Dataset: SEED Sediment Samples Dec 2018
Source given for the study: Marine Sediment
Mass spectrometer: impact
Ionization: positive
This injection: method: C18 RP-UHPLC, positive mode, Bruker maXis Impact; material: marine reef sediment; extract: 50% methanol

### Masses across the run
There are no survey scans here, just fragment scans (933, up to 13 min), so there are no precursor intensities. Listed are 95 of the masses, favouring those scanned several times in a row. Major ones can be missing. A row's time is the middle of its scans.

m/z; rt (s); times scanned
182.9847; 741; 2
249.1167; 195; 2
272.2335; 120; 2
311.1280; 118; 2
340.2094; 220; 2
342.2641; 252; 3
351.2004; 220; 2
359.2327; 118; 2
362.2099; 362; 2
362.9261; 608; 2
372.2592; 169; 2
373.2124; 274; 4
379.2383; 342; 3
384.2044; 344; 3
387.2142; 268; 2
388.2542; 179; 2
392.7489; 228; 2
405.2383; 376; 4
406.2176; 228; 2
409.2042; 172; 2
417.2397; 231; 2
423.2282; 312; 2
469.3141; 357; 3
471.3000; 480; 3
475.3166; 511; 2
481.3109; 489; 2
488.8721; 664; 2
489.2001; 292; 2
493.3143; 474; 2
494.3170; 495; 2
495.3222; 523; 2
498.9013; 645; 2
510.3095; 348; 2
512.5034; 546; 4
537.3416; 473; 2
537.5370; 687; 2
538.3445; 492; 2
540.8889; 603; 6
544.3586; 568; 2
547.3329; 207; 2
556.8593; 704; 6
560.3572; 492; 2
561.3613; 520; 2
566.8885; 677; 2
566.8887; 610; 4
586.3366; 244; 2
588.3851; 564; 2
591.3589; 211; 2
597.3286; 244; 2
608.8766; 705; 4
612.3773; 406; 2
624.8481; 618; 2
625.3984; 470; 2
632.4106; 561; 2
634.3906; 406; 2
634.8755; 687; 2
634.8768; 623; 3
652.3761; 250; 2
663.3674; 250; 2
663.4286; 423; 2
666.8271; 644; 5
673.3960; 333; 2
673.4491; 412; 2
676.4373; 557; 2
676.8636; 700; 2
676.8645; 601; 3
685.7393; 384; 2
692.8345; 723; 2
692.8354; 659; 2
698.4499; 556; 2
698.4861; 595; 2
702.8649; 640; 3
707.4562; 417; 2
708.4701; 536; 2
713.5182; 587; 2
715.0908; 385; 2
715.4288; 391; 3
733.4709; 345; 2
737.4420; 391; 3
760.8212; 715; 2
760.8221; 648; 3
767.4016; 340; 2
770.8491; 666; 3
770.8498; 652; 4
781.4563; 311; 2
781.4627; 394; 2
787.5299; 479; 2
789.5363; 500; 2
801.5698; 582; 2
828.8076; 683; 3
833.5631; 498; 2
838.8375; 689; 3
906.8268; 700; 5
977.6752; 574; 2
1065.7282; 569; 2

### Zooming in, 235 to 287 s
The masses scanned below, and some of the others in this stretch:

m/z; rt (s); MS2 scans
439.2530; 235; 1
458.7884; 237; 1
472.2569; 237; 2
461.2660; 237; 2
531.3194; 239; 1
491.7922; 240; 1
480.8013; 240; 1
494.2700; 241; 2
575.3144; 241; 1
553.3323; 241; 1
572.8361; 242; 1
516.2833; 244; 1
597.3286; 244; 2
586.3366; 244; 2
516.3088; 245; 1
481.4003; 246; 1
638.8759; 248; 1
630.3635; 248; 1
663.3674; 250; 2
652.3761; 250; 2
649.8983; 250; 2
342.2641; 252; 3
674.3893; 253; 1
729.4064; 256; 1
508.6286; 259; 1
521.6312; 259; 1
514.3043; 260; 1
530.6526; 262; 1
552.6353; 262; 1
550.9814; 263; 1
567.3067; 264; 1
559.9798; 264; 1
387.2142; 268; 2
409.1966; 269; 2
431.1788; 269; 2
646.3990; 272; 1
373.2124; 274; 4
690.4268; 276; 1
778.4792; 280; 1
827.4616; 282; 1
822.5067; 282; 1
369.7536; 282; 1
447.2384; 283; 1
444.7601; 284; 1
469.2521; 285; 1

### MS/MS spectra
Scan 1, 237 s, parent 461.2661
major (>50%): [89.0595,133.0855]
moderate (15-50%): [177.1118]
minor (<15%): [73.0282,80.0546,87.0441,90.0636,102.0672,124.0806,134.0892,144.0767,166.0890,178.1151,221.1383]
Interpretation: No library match. No confident formula. By mass alone: 144.0767 C5H10N3O2+, 133.0855 C6H13O3+, 89.0595 C4H9O2+, 87.0441 C4H7O2+, 73.0282 C3H5O2+. Often a marker: 133.0855 (polyethylene glycol unit), 89.0595 (polyethylene glycol unit); isomers are possible.

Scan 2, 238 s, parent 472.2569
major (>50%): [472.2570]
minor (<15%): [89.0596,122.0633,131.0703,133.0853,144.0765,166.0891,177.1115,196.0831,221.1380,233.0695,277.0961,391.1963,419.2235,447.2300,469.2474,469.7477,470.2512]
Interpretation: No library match. No confident formula. By mass alone: 144.0765 C5H10N3O2+, 133.0853 C6H13O3+, 131.0703 C6H11O3+, 89.0596 C4H9O2+. Often a marker: 133.0853 (polyethylene glycol unit), 89.0596 (polyethylene glycol unit); isomers are possible.

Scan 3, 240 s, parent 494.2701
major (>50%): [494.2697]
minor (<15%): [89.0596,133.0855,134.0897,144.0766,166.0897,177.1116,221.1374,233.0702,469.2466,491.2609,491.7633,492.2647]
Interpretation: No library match. No confident formula. By mass alone: 144.0766 C5H10N3O2+, 133.0855 C6H13O3+, 89.0596 C4H9O2+. Often a marker: 133.0855 (polyethylene glycol unit), 89.0596 (polyethylene glycol unit); isomers are possible.

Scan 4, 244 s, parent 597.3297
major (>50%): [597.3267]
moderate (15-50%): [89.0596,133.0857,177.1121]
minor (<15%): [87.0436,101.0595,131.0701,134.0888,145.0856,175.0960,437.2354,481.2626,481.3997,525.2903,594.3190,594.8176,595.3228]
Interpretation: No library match. No confident formula. By mass alone: 145.0856 C7H13O3+, 133.0857 C6H13O3+, 101.0595 C5H9O2+, 89.0596 C4H9O2+, 87.0436 C4H7O2+. Often a marker: 133.0857 (polyethylene glycol unit), 89.0596 (polyethylene glycol unit); isomers are possible.

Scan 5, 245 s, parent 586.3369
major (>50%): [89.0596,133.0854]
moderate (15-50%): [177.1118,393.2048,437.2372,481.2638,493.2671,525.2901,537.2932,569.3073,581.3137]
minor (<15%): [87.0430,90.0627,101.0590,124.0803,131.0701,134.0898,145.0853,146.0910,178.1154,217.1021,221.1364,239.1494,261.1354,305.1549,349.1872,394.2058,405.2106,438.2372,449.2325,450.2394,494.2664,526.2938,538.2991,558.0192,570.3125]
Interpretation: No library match. No confident formula. By mass alone: 145.0853 C7H13O3+, 133.0854 C6H13O3+, 131.0701 C6H11O3+, 89.0596 C4H9O2+. Often a marker: 133.0854 (polyethylene glycol unit), 89.0596 (polyethylene glycol unit); isomers are possible.

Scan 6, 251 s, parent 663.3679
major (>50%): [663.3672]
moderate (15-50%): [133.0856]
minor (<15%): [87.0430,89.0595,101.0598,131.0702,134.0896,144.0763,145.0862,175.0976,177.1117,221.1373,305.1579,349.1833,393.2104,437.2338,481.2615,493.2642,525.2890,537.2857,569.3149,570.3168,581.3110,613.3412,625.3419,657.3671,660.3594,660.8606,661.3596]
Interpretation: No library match. No confident formula. By mass alone: 145.0862 C7H13O3+, 144.0763 C5H10N3O2+, 133.0856 C6H13O3+, 131.0702 C6H11O3+, 101.0598 C5H9O2+, 89.0595 C4H9O2+. Often a marker: 133.0856 (polyethylene glycol unit), 89.0595 (polyethylene glycol unit); isomers are possible.

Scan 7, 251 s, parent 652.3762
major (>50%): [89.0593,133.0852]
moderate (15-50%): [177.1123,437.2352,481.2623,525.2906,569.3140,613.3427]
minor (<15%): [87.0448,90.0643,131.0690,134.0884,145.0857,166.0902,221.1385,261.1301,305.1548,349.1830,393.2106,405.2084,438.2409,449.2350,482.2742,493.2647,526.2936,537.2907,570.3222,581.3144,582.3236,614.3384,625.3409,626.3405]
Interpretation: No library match. No confident formula. By mass alone: 145.0857 C7H13O3+, 89.0593 C4H9O2+. Often a marker: 89.0593 (polyethylene glycol unit); isomers are possible.

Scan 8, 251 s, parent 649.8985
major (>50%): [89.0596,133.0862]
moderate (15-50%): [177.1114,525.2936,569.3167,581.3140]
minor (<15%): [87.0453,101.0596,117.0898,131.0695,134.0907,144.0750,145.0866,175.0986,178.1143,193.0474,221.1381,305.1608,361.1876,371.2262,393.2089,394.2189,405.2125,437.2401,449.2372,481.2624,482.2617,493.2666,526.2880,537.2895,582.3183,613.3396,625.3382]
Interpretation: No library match. No confident formula. By mass alone: 133.0862 C6H13O3+, 101.0596 C5H9O2+, 89.0596 C4H9O2+. Often a marker: 133.0862 (polyethylene glycol unit), 89.0596 (polyethylene glycol unit); isomers are possible.

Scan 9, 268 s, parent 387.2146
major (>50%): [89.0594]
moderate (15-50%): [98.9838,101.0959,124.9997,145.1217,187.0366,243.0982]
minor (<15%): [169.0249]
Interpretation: [M+H]+ of C16H35O8P, probably bis[2-(2-butoxyethoxy)ethyl] hydrogen phosphate, CCCCOCCOCCOP(=O)(O)OCCOCCOCCCC. Likely class: Organic phosphoric acids and derivatives.
Ranked candidates for C16H35O8P [M+H]+: bis[2-(2-butoxyethoxy)ethyl] hydrogen phosphate, CCCCOCCOCCOP(=O)(O)OCCOCCOCCCC: 70%; other: 30%
Annotated peaks: 89.0594: C4H9O2+; 98.9838: H4O4P+; 101.0959: C6H13O+ (*CCOCCCC); 124.9997: C2H6O4P+; 145.1217: C8H17O2+ (*CCOCCOCCCC); 169.0249: C4H10O5P+; 187.0366: C4H12O6P+; 243.0982: C8H20O6P+ (*OP(=O)(O)OCCOCCOCCCC)

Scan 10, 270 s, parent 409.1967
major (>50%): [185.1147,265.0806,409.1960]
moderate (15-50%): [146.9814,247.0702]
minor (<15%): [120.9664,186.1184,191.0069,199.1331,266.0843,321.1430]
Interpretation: Appears at about the same time as scan 9, and the two masses fit one molecule, C16H35O8P, as [M+H]+ there and [M+Na]+ here. [M+Na]+ of C16H35O8P; best candidate, uncertain: bis[2-(2-butoxyethoxy)ethyl] hydrogen phosphate, CCCCOCCOCCOP(=O)(O)OCCOCCOCCCC. Likely class: Organic phosphoric acids and derivatives.
Ranked candidates for C16H35O8P [M+Na]+: bis[2-(2-butoxyethoxy)ethyl] hydrogen phosphate, CCCCOCCOCCOP(=O)(O)OCCOCCOCCCC: 69%; other: 31%
Annotated peaks: 146.9814: C2H5NaO4P+; 185.1147: C8H18NaO3+; 191.0069: C4H9NaO5P+; 199.1331: C11H19O3+; 247.0702: C8H17NaO5P+; 265.0806: C8H19NaO6P+; 321.1430: C12H27NaO6P+ (loss of C4H8O2); 409.1960: C16H35NaO8P+ (precursor)

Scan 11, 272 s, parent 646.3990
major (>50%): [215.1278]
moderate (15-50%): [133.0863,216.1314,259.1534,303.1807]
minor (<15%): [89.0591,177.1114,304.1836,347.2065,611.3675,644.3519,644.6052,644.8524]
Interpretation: Likely formula C29H56O14 ([M+NH4]+, ion C29H60NO14+).
Ranked candidates for C29H56O14 [M+NH4]+: O=C(O)CCCCCCCC(=O)OCCOCCOCCOCCOCCOCCOCCOCCOCCOCCO (in silico): 16%; other: 84%
Annotated peaks: 89.0591: C4H9O2+; 133.0863: C6H13O3+; 177.1114: C8H17O4+; 215.1278: C11H19O4+; 259.1534: C13H23O5+; 303.1807: C15H27O6+; 347.2065: C17H31O7+

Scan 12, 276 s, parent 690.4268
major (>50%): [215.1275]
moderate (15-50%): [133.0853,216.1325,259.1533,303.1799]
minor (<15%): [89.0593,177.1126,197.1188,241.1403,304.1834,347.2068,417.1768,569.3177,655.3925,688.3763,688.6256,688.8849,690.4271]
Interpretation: Likely formula C31H60O15 ([M+NH4]+, ion C31H64NO15+).
Ranked candidates for C31H60O15 [M+NH4]+: O=C(O)CCCCCCCC(=O)OCCOCCOCCOCCOCCOCCOCCOCCOCCOCCOCCO (in silico): 19%; other: 81%
Annotated peaks: 89.0593: C4H9O2+; 133.0853: C6H13O3+; 177.1126: C8H17O4+; 215.1275: C11H19O4+; 259.1533: C13H23O5+; 303.1799: C15H27O6+; 347.2068: C17H31O7+; 690.4271: C31H64NO15+ (precursor)

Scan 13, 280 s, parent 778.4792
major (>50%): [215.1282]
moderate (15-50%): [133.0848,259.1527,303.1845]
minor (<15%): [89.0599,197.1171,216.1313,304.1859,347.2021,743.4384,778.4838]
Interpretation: Likely formula C35H68O17 ([M+NH4]+, ion C35H72NO17+).
Ranked candidates for C35H68O17 [M+NH4]+: O=C(O)CCCCCCCC(=O)OCCOCCOCCOCCOCCOCCOCCOCCOCCOCCOCCOCCOCCO (in silico): 22%; other: 78%
Annotated peaks: 89.0599: C4H9O2+; 133.0848: C6H13O3+; 197.1171: C11H17O3+; 215.1282: C11H19O4+; 259.1527: C13H23O5+; 743.4384: C35H67O16+ (loss of H2O + NH3); 778.4838: C35H72NO17+ (precursor)

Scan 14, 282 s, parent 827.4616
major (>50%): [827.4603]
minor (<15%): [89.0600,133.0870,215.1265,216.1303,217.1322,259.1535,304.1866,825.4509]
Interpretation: The ion is C37H72NaO18+. Another ion of the same compound would help confirm this.

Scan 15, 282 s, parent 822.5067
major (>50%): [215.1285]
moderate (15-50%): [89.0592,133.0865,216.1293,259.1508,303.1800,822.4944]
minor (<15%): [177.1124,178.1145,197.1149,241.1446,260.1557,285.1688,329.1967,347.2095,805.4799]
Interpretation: Likely formula C37H72O18 ([M+NH4]+, ion C37H76NO18+).

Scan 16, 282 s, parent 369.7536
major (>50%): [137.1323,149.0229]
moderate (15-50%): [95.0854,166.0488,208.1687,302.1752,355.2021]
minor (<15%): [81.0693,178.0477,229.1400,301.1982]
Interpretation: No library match. No confident formula. By mass alone: 137.1323 C10H17+, 95.0854 C7H11+, 81.0693 C6H9+.

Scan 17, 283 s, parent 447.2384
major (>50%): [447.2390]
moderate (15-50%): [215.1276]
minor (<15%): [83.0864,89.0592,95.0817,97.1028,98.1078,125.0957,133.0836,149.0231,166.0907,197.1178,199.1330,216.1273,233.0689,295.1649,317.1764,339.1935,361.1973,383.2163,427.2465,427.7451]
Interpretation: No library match. No confident formula. By mass alone: 125.0957 C8H13O+, 89.0592 C4H9O2+. Often a marker: 89.0592 (polyethylene glycol unit); isomers are possible.

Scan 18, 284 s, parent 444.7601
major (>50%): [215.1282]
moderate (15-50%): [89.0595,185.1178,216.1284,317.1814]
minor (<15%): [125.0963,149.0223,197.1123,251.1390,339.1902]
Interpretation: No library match. No confident formula. By mass alone: 125.0963 C8H13O+, 89.0595 C4H9O2+. Often a marker: 89.0595 (polyethylene glycol unit); isomers are possible.

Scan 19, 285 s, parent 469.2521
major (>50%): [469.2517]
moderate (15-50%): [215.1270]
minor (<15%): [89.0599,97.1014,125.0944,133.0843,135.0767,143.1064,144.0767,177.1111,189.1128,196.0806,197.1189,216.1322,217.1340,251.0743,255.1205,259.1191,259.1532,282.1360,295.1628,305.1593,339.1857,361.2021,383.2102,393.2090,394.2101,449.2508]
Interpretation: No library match. No confident formula. By mass alone: 144.0767 C5H10N3O2+, 97.1014 C7H13+, 89.0599 C4H9O2+.

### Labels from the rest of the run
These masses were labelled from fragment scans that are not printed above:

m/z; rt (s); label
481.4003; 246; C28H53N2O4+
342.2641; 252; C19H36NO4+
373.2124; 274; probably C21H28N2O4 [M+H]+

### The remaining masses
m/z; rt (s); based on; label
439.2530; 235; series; likely a PEG-type polymer or detergent, one of a series with steps of C2H4O
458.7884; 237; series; likely a PEG-type polymer or detergent, one of a series with steps of C2H4O
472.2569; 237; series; likely a PEG-type polymer or detergent, one of a series with steps of C2H4O
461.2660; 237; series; likely a PEG-type polymer or detergent, one of a series with steps of C2H4O
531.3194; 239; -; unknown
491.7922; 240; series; likely a PEG-type polymer or detergent, one of a series with steps of C2H4O
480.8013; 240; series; likely a PEG-type polymer or detergent, one of a series with steps of C2H4O
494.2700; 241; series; likely a PEG-type polymer or detergent, one of a series with steps of C2H4O
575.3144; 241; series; likely a PEG-type polymer or detergent, one of a series with steps of C2H4O
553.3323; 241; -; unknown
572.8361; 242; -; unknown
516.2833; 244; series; likely a PEG-type polymer or detergent, one of a series with steps of C2H4O
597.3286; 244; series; likely a PEG-type polymer or detergent, one of a series with steps of C2H4O
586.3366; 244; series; likely a PEG-type polymer or detergent, one of a series with steps of C2H4O
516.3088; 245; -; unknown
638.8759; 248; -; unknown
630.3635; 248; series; likely a PEG-type polymer or detergent, one of a series with steps of C2H4O
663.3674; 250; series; likely a PEG-type polymer or detergent, one of a series with steps of C2H4O
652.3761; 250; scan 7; unknown
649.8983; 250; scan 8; unknown
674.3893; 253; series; likely a PEG-type polymer or detergent, one of a series with steps of C2H4O
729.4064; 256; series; likely a PEG-type polymer or detergent, one of a series with steps of C2H4O
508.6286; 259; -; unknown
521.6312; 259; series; likely a PEG-type polymer or detergent, one of a series with steps of C2H4O
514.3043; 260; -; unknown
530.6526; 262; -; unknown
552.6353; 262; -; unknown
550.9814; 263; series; likely a PEG-type polymer or detergent, one of a series with steps of C2H4O
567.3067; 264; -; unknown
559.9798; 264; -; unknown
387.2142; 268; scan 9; likely bis[2-(2-butoxyethoxy)ethyl] hydrogen phosphate, C16H35O8P [M+H]+, usually a lab contaminant
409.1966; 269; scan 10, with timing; probably [M+Na]+ of the molecule that gives 387.2142 (C16H35O8P), usually a lab contaminant
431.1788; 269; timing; probably [M+2Na-H]+ of the molecule that gives 387.2142 (C16H35O8P), usually a lab contaminant
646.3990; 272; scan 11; probably C29H56O14 [M+NH4]+, in a PEG-type series, so probably a contaminant
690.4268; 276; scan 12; probably C31H60O15 [M+NH4]+, in a PEG-type series, so probably a contaminant
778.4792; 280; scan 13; probably C35H68O17 [M+NH4]+, in a PEG-type series, so probably a contaminant
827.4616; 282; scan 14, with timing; probably [M+Na]+ of the molecule that gives 822.5067 (C37H72O18), in a PEG-type series, so probably a contaminant
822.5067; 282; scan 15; probably C37H72O18 [M+NH4]+, in a PEG-type series, so probably a contaminant
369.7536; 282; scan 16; unknown
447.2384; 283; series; likely a PEG-type polymer or detergent, one of a series with steps of C2H4O
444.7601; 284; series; likely a PEG-type polymer or detergent, one of a series with steps of C2H4O
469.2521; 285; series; likely a PEG-type polymer or detergent, one of a series with steps of C2H4O

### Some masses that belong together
- At 268 s, 3 masses probably come from one molecule, likely bis[2-(2-butoxyethoxy)ethyl] hydrogen phosphate (C16H35O8P), usually a lab contaminant: 387.2142 [M+H]+, 409.1966 [M+Na]+ and 431.1788 [M+2Na-H]+.
- At 282 s, 2 masses probably come from one molecule, C37H72O18, in a PEG-type series, so probably a contaminant: 822.5067 [M+NH4]+ and 827.4616 [M+Na]+.